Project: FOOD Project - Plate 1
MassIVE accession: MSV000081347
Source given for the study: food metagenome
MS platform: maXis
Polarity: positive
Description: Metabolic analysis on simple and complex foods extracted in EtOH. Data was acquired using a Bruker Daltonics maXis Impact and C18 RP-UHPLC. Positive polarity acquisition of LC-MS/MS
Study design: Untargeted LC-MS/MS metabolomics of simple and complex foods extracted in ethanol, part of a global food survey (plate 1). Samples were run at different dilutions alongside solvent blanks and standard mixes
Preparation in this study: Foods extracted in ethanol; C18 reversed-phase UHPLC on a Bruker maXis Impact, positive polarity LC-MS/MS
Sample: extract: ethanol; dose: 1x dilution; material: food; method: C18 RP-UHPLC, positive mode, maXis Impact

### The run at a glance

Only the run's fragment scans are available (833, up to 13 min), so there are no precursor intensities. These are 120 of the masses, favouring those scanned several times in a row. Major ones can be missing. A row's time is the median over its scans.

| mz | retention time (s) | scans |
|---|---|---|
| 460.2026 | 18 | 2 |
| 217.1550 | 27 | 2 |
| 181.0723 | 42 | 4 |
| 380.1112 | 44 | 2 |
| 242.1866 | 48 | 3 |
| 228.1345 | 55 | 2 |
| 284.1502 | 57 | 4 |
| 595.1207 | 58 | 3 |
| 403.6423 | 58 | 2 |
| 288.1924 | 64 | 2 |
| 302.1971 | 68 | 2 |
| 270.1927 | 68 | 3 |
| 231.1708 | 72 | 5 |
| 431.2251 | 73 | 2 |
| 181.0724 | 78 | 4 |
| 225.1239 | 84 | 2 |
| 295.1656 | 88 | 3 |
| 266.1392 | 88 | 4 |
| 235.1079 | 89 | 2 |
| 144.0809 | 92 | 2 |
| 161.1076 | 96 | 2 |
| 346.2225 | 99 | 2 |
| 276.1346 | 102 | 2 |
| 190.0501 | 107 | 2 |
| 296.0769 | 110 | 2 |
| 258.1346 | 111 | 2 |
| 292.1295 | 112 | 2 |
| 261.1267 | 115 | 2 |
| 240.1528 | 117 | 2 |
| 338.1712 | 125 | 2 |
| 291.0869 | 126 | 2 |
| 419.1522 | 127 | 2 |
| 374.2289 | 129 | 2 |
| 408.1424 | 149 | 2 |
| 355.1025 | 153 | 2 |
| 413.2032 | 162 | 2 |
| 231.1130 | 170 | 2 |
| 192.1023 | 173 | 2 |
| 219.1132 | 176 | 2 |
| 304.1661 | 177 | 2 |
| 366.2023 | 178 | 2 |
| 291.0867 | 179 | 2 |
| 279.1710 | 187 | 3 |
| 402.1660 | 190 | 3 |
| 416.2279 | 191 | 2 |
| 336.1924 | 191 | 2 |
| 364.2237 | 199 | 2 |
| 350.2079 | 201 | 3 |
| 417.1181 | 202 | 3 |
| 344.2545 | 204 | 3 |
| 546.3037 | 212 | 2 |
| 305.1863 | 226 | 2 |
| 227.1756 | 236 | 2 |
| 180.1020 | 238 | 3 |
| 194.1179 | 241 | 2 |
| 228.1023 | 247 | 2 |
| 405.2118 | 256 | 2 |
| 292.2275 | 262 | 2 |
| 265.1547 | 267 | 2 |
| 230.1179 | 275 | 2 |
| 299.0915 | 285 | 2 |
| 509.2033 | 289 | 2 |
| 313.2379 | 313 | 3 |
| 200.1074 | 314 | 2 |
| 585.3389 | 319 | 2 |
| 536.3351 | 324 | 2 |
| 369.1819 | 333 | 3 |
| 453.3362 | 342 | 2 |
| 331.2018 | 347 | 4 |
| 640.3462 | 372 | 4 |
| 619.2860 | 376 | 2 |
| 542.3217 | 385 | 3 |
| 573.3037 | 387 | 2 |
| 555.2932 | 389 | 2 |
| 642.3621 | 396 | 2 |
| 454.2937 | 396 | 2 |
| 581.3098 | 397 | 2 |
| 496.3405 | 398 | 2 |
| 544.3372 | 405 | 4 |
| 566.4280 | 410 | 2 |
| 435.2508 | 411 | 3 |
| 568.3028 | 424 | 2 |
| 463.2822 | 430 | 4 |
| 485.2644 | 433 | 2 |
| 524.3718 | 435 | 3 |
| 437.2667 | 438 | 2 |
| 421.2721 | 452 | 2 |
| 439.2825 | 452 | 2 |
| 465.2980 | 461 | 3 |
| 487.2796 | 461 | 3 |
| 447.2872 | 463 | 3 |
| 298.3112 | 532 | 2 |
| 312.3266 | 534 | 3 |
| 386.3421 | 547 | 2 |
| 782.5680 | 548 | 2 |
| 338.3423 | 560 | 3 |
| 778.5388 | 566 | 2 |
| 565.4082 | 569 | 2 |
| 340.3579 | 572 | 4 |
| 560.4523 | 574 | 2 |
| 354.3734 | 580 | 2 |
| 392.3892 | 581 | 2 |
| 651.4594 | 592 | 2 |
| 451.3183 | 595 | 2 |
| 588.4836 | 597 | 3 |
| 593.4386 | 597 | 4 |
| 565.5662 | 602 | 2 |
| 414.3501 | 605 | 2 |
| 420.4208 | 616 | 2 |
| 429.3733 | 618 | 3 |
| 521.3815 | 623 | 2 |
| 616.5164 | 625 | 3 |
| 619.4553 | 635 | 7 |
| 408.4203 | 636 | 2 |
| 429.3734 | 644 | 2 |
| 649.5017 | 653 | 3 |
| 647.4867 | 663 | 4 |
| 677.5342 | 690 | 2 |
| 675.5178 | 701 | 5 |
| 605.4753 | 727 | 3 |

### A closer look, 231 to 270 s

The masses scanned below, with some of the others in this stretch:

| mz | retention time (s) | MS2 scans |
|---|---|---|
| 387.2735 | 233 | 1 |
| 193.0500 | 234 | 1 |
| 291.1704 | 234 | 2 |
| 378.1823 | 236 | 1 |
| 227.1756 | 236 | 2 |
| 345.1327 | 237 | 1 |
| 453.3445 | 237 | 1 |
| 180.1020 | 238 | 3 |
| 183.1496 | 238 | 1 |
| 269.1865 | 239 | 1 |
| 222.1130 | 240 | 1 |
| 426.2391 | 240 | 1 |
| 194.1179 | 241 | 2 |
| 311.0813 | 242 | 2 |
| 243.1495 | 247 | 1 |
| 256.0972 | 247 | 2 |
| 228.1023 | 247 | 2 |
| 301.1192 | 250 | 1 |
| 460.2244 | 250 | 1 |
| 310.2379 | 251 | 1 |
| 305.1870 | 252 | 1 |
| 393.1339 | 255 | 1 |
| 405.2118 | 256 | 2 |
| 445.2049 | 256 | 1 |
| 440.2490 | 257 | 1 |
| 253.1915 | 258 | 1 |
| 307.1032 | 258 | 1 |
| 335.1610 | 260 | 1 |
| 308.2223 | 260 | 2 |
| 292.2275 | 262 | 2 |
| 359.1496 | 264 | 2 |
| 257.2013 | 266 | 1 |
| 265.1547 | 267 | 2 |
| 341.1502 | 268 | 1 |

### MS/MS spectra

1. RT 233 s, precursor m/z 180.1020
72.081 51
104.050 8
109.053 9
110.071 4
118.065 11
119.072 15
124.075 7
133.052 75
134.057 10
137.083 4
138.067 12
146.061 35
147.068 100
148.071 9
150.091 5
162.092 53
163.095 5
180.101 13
Ion C10H14NO2+, likely [M+H]+ of C10H13NO2; structure open. (p = 0.90).
Annotated peaks: 72.081 = C4H10N+ | 104.050 = C7H6N+ (C3H8O2 lost) | 118.065 = C8H8N+ (C2H6O2 lost) | 119.072 = C8H9N+• | 124.075 = C7H10NO+ (C3H4O lost) | 133.052 = C8H7NO+• | 138.067 = C8H10O2+• | 146.061 = C9H8NO+ | 147.068 = C9H9NO+• | 150.091 = C9H12NO+ (CH2O lost) | 162.092 = C10H12NO+ (H2O lost) | 180.101 = precursor

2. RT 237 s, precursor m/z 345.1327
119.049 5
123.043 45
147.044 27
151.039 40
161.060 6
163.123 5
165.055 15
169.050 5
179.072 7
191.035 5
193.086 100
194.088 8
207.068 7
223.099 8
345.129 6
Ion C19H21O6+, likely [M+H]+ of C19H20O6; structure open. (p = 0.81).
Annotated peaks: 119.049 = C8H7O+ | 123.043 = C7H7O2+ | 147.044 = C9H7O2+ | 151.039 = C8H7O3+ | 161.060 = C10H9O2+ | 165.055 = C9H9O3+ | 169.050 = C8H9O4+ | 191.035 = C10H7O4+ | 193.086 = C11H13O3+

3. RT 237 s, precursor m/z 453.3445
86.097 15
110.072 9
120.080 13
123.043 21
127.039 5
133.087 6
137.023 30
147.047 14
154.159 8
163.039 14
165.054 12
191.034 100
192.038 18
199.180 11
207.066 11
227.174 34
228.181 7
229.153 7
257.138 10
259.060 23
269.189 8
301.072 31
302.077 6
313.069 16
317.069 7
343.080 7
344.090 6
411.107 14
Ion C24H45N4O4+, likely [2M+H]+ of C12H22N2O2; structure open. (p = 0.87). Likely class: Carboxylic acids and derivatives. Another ion of the same compound would help confirm this.
Annotated peaks: 86.097 = C5H12N+ | 110.072 = C5H8N3+ | 120.080 = C8H10N+ | 127.039 = C6H7O3+ | 137.023 = C7H5O3+ | 154.159 = C10H20N+ | 163.039 = C9H7O3+ | 165.054 = C7H7N3O2+• | 191.034 = C10H7O4+ | 199.180 = C11H23N2O+ | 257.138 = C11H19N3O4+•

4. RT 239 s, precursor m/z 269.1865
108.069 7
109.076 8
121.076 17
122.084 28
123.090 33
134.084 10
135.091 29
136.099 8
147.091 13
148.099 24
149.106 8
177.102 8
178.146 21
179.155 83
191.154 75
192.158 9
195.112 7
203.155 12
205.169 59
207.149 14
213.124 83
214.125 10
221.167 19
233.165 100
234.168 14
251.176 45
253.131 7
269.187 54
Ion C14H25N2O3+, likely [M+H]+ of C14H24N2O3; structure open. (p = 0.99).
Annotated peaks: 109.076 = C6H9N2+ | 121.076 = C7H9N2+ | 122.084 = C7H10N2+• | 134.084 = C8H10N2+• | 135.091 = C8H11N2+ | 147.091 = C9H11N2+ | 148.099 = C9H12N2+• | 178.146 = C11H18N2+• | 179.155 = C11H19N2+ (C3H6O3 lost) | 191.154 = C12H19N2+ (C2H6O3 lost) | 203.155 = C13H19N2+ | 205.169 = C13H21N2+ (CH2O2 + H2O lost) | 207.149 = C12H19N2O+ (C2H6O2 lost) | 213.124 = C10H17N2O3+ (C4H8 lost) | 233.165 = C14H21N2O+ (2 H2O lost) | 251.176 = C14H23N2O2+ (H2O lost) | 269.187 = precursor

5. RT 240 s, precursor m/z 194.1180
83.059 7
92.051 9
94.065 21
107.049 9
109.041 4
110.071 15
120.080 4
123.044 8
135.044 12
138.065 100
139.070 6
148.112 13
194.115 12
Composition C11H16NO2+; not identified further. May be an in-source fragment. Much of the strong signal is not assigned to this ion.

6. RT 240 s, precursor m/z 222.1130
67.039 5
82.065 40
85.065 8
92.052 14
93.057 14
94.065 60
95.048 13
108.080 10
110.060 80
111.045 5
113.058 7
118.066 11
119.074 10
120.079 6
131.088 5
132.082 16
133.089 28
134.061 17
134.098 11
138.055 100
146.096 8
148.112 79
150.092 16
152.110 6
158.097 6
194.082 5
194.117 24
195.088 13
Ion C12H16NO3+, likely [M+H]+ of C12H15NO3; structure open. (p = 0.94).
Annotated peaks: 82.065 = C5H8N+ | 85.065 = C5H9O+ | 93.057 = C6H7N+• | 94.065 = C6H8N+ | 110.060 = C6H8NO+ | 111.045 = C6H7O2+ | 134.061 = C8H8NO+ (C4H8O2 lost) | 138.055 = C7H8NO2+ (C5H8O lost) | 146.096 = C10H12N+ (C2H4O3 lost) | 148.112 = C10H14N+ (C2H2O3 lost) | 150.092 = C9H12NO+ (C3H4O2 lost) | 158.097 = C11H12N+ (CH2O2 + H2O lost) | 194.082 = C10H12NO3+ (C2H4 lost) | 194.117 = C11H16NO2+ (CO lost)

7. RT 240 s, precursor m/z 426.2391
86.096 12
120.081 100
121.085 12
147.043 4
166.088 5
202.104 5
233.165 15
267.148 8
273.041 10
Ion C24H32N3O4+, likely [M+H]+ of C24H31N3O4; structure open. (p = 0.96).
Annotated peaks: 86.096 = C5H12N+ | 120.081 = C8H10N+ | 233.165 = C14H21N2O+
Possible structures for C24H31N3O4 [M+H]+ (probability): 0.25 Phe-Leu-Phe, CC(C)CC(NC(=O)C(N)Cc1ccccc1)C(=O)NC(Cc1ccccc1)C(=O)O | 0.14 Leu-Phe-Phe, CC(C)CC(N)C(=O)NC(Cc1ccccc1)C(=O)NC(Cc1ccccc1)C(=O)O | 0.04 Phe-Phe-Leu, CC(C)CC(NC(=O)C(Cc1ccccc1)NC(=O)C(N)Cc1ccccc1)C(=O)O | 0.03 Phe-Ile-Phe, CCC(C)C(NC(=O)C(N)Cc1ccccc1)C(=O)NC(Cc1ccccc1)C(=O)O | 0.54 something else

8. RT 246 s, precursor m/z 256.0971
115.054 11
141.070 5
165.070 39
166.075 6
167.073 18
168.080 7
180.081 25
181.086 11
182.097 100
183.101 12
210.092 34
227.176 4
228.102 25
[M+H]+ of C15H13NO3; best candidate, uncertain: O=Cc1ccc2n1C(Cc1ccccc1)C(=O)OC2. (p = 0.62).
Annotated peaks: 115.054 = C9H7+ | 141.070 = C11H9+ | 165.070 = C13H9+ (C2H5NO3 lost) | 167.073 = C12H9N+• | 180.081 = C13H10N+ (C2H4O3 lost) | 182.097 = C13H12N+ (C2H2O3 lost) | 210.092 = C14H12NO+ (CH2O2 lost) | 228.102 = C14H14NO2+ (CO lost)
Possible structures for C15H13NO3 [M+H]+ (probability): 0.62 O=Cc1ccc2n1C(Cc1ccccc1)C(=O)OC2 | 0.04 O=C(O)Cc1cc2c([nH]1)C(=O)c1ccccc1CC2 | 0.34 something else

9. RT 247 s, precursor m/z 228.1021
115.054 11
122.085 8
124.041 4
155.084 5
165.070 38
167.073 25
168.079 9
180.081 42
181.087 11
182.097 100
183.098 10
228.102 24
Composition C14H14NO2+; not identified further. (p = 1.00).
Annotated peaks: 115.054 = C9H7+ | 165.070 = C13H9+ (CH5NO2 lost) | 167.073 = C12H9N+• | 180.081 = C13H10N+ (CH4O2 lost) | 182.097 = C13H12N+ (CH2O2 lost) | 228.102 = precursor

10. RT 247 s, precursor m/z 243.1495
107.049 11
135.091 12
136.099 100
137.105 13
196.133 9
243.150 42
Ion C15H19N2O+, likely [M+H]+ of C15H18N2O; structure open. (p = 0.98).
Annotated peaks: 107.049 = C7H7O+ | 135.091 = C8H11N2+ | 136.099 = C8H12N2+• | 243.150 = precursor

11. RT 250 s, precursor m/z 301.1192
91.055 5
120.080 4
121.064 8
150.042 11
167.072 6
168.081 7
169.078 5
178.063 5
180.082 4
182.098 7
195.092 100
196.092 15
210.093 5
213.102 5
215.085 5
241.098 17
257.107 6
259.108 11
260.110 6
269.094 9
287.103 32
Ion C16H17N2O4+, likely [M+H]+ of C16H16N2O4; structure open. (p = 0.97).
Annotated peaks: 91.055 = C7H7+ | 120.080 = C8H10N+ | 121.064 = C8H9O+ | 150.042 = C7H6N2O2+• | 168.081 = C12H10N+ | 180.082 = C13H10N+ | 182.098 = C13H12N+ | 195.092 = C13H11N2+ | 213.102 = C13H13N2O+ (C3H4O3 lost) | 241.098 = C14H13N2O2+ (C2H4O2 lost) | 259.108 = C14H15N2O3+ (C2H2O lost) | 287.103 = C15H15N2O4+ (CH2 lost)
Possible structures for C16H16N2O4 [M+H]+ (probability): 0.22 COC(=O)c1ccc(NC(Cc2ccccc2)C(=O)O)cn1 (in silico) | 0.78 something else

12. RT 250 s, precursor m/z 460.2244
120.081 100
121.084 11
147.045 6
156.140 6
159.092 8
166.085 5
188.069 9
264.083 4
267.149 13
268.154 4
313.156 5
[M+H]+ of C27H29N3O4; a weak lead is NC(Cc1ccccc1)C(=O)NC(Cc1ccccc1)C(=O)NC(Cc1ccccc1)C(=O)O or something close to it. (p = 0.66).
Annotated peaks: 120.081 = C8H10N+ | 159.092 = C10H11N2+ | 267.149 = C17H19N2O+

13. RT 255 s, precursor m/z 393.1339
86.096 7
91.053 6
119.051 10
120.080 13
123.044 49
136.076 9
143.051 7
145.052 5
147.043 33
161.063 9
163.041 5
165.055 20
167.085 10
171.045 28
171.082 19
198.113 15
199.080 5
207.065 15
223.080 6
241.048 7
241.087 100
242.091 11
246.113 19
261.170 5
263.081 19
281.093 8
Fragments with one fitting formula: 136.076 C8H10NO+, 123.044 C7H7O2+, 120.080 C8H10N+, 86.096 C5H12N+. No confident formula. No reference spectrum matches.

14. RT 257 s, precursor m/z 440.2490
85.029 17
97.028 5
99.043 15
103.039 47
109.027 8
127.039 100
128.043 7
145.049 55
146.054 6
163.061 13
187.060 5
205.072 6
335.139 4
Ion C19H38NO10+, likely [M+NH4]+ of C19H34O10; structure open. (p = 0.98).
Annotated peaks: 85.029 = C4H5O2+ | 97.028 = C5H5O2+ | 99.043 = C5H7O2+ | 103.039 = C4H7O3+ | 127.039 = C6H7O3+ | 145.049 = C6H9O4+ | 187.060 = C8H11O5+

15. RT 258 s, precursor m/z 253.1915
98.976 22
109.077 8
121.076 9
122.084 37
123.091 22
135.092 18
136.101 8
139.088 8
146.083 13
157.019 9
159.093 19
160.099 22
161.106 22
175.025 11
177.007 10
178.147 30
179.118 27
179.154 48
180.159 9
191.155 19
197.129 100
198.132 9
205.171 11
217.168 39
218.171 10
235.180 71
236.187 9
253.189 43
Ion C14H25N2O2+, likely [M+H]+ of C14H24N2O2; structure open. (p = 0.95).
Annotated peaks: 109.077 = C6H9N2+ | 121.076 = C7H9N2+ | 122.084 = C7H10N2+• | 123.091 = C7H11N2+ | 135.092 = C8H11N2+ | 178.147 = C11H18N2+• | 179.118 = C10H15N2O+ (C4H10O lost) | 179.154 = C11H19N2+ (C3H6O2 lost) | 191.155 = C12H19N2+ (C2H6O2 lost) | 197.129 = C10H17N2O2+ (C4H8 lost) | 205.171 = C13H21N2+ (CH4O2 lost) | 235.180 = C14H23N2O+ (H2O lost) | 253.189 = precursor

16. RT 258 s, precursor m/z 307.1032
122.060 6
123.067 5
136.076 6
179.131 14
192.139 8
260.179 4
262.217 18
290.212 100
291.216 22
Fragments with one fitting formula: 136.076 C8H10NO+, 122.060 C7H8NO+. No confident formula. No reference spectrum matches.

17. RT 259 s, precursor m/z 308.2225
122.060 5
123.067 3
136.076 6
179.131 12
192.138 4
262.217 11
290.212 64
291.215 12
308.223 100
Ion C18H30NO3+, likely [M+H]+ of C18H29NO3; structure open. (p = 1.00).
Annotated peaks: 122.060 = C7H8NO+ | 136.076 = C8H10NO+ | 179.131 = C11H17NO+• | 192.138 = C12H18NO+ | 262.217 = C17H28NO+ (CH2O2 lost) | 290.212 = C18H28NO2+ (H2O lost) | 308.223 = precursor

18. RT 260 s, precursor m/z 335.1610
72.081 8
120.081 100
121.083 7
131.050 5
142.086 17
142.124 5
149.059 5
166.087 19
Ion C17H23N2O5+, likely [M+H]+ of C17H22N2O5; structure open. (p = 0.98).
Annotated peaks: 72.081 = C4H10N+ | 120.081 = C8H10N+ | 131.050 = C9H7O+ | 142.086 = C7H12NO2+ | 149.059 = C9H9O2+ | 166.087 = C9H12NO2+
Possible structures for C17H22N2O5 [M+H]+ (probability): 0.20 CC(=O)C(=O)NC(C(=O)NC(Cc1ccccc1)C(=O)O)C(C)C (in silico) | 0.80 something else

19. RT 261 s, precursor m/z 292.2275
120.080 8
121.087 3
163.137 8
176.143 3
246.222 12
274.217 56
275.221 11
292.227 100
Ion C18H30NO2+, likely [M+H]+ of C18H29NO2; structure open. (p = 0.99).
Annotated peaks: 120.080 = C8H10N+ | 163.137 = C11H17N+• | 176.143 = C12H18N+ | 246.222 = C17H28N+ (CH2O2 lost) | 274.217 = C18H28NO+ (H2O lost) | 292.227 = precursor

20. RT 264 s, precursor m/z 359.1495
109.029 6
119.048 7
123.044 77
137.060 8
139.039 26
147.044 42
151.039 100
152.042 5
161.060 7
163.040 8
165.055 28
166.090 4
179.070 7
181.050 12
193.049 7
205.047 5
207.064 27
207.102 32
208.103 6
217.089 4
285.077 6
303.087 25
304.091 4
Ion C20H23O6+, likely [M+H]+ of C20H22O6; structure open. (p = 0.94).
Annotated peaks: 109.029 = C6H5O2+ | 123.044 = C7H7O2+ | 137.060 = C8H9O2+ | 139.039 = C7H7O3+ | 147.044 = C9H7O2+ | 151.039 = C8H7O3+ | 161.060 = C10H9O2+ | 163.040 = C9H7O3+ | 165.055 = C9H9O3+ | 179.070 = C10H11O3+ | 181.050 = C9H9O4+ | 193.049 = C10H9O4+ | 207.102 = C12H15O3+ | 303.087 = C16H15O6+ (C4H8 lost)
Possible structures for C20H22O6 [M+H]+ (probability): 0.08 8-Prenylcatechin, CC(C)=CCc1c(O)cc(O)c2c1OC(c1ccc(O)c(O)c1)C(O)C2 | 0.04 6-Prenylcatechin, CC(C)=CCc1c(O)cc2c(c1O)CC(O)C(c1ccc(O)c(O)c1)O2 | 0.88 something else

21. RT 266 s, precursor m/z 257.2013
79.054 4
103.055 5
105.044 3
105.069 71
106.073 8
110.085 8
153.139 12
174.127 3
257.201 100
Composition C17H25N2+; not identified further. (p = 0.99).
Annotated peaks: 79.054 = C6H7+ | 103.055 = C8H7+ | 105.044 = C6H5N2+ | 105.069 = C8H9+ | 153.139 = C9H17N2+ | 257.201 = precursor

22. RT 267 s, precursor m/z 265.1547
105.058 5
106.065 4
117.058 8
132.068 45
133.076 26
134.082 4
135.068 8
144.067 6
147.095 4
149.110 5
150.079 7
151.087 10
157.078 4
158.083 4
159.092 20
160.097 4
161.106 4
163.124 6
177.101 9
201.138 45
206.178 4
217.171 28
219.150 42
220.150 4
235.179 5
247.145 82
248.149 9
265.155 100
Ion C14H21N2O3+, likely [M+H]+ of C14H20N2O3; structure open. (p = 0.94).
Annotated peaks: 106.065 = C7H8N+ | 132.068 = C8H8N2+• | 133.076 = C8H9N2+ | 151.087 = C8H11N2O+ | 159.092 = C10H11N2+ | 163.124 = C10H15N2+ | 201.138 = C13H17N2+ (CH2O2 + H2O lost) | 219.150 = C13H19N2O+ (CH2O2 lost) | 247.145 = C14H19N2O2+ (H2O lost) | 265.155 = precursor

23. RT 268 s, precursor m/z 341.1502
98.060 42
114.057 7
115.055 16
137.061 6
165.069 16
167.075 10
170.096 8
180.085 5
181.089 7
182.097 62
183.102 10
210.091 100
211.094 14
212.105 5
Ion C19H21N2O4+, likely [M+H]+ of C19H20N2O4; structure open. (p = 0.79).
Annotated peaks: 98.060 = C5H8NO+ | 115.055 = C9H7+ | 165.069 = C13H9+ | 170.096 = C12H12N+ | 182.097 = C13H12N+ | 210.091 = C14H12NO+

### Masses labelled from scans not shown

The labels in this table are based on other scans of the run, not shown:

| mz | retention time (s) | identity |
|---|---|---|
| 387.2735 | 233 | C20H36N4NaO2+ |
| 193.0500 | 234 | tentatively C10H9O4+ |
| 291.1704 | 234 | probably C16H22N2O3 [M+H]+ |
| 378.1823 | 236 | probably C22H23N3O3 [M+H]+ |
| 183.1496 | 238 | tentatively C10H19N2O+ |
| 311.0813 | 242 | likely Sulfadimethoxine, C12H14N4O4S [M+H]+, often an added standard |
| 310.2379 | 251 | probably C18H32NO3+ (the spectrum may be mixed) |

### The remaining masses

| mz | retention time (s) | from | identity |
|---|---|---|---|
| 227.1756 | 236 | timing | probably [M+H]+ of the molecule that gives 453.3445 (C12H22N2O2) |
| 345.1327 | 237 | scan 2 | probably C19H20O6 [M+H]+ |
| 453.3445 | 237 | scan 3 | probably C12H22N2O2 [2M+H]+ |
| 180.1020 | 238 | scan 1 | probably C10H13NO2 [M+H]+ |
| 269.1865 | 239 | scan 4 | probably C14H24N2O3 [M+H]+ |
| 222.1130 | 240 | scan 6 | probably C12H15NO3 [M+H]+ |
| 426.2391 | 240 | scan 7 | probably C24H31N3O4 [M+H]+ |
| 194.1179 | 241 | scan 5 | probably C11H16NO2+ (the spectrum may be mixed) |
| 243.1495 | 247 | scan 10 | probably C15H18N2O [M+H]+ |
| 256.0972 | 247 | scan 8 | tentatively O=Cc1ccc2n1C(Cc1ccccc1)C(=O)OC2, C15H13NO3 [M+H]+ |
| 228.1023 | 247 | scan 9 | C14H14NO2+ |
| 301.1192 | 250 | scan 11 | probably C16H16N2O4 [M+H]+ |
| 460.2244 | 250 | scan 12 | tentatively NC(Cc1ccccc1)C(=O)NC(Cc1ccccc1)C(=O)NC(Cc1ccccc1)C(=O)O or an isomer, C27H29N3O4 [M+H]+ |
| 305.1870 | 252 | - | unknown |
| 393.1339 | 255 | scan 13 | unknown |
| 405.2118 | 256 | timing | probably [M+H-H2O]+ of the molecule that gives 440.2490 (C19H34O10) |
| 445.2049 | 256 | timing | probably [M+Na]+ of the molecule that gives 440.2490 (C19H34O10) |
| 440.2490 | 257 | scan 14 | probably C19H34O10 [M+NH4]+ |
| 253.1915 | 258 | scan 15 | probably C14H24N2O2 [M+H]+ |
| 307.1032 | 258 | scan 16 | unknown |
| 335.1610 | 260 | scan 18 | probably C17H22N2O5 [M+H]+ |
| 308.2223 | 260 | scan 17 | probably C18H29NO3 [M+H]+ |
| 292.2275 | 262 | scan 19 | probably C18H29NO2 [M+H]+ |
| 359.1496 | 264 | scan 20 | probably C20H22O6 [M+H]+ |
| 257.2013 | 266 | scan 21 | C17H25N2+ |
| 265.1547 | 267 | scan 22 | probably C14H20N2O3 [M+H]+ |
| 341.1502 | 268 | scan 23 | probably C19H20N2O4 [M+H]+ |

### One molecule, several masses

- At 237 s, 2 masses probably come from one molecule, C12H22N2O2: 453.3445 [2M+H]+ and 227.1756 [M+H]+.
- At 257 s, 3 masses probably come from one molecule, C19H34O10: 440.2490 [M+NH4]+, 445.2049 [M+Na]+ and 405.2118 [M+H-H2O]+.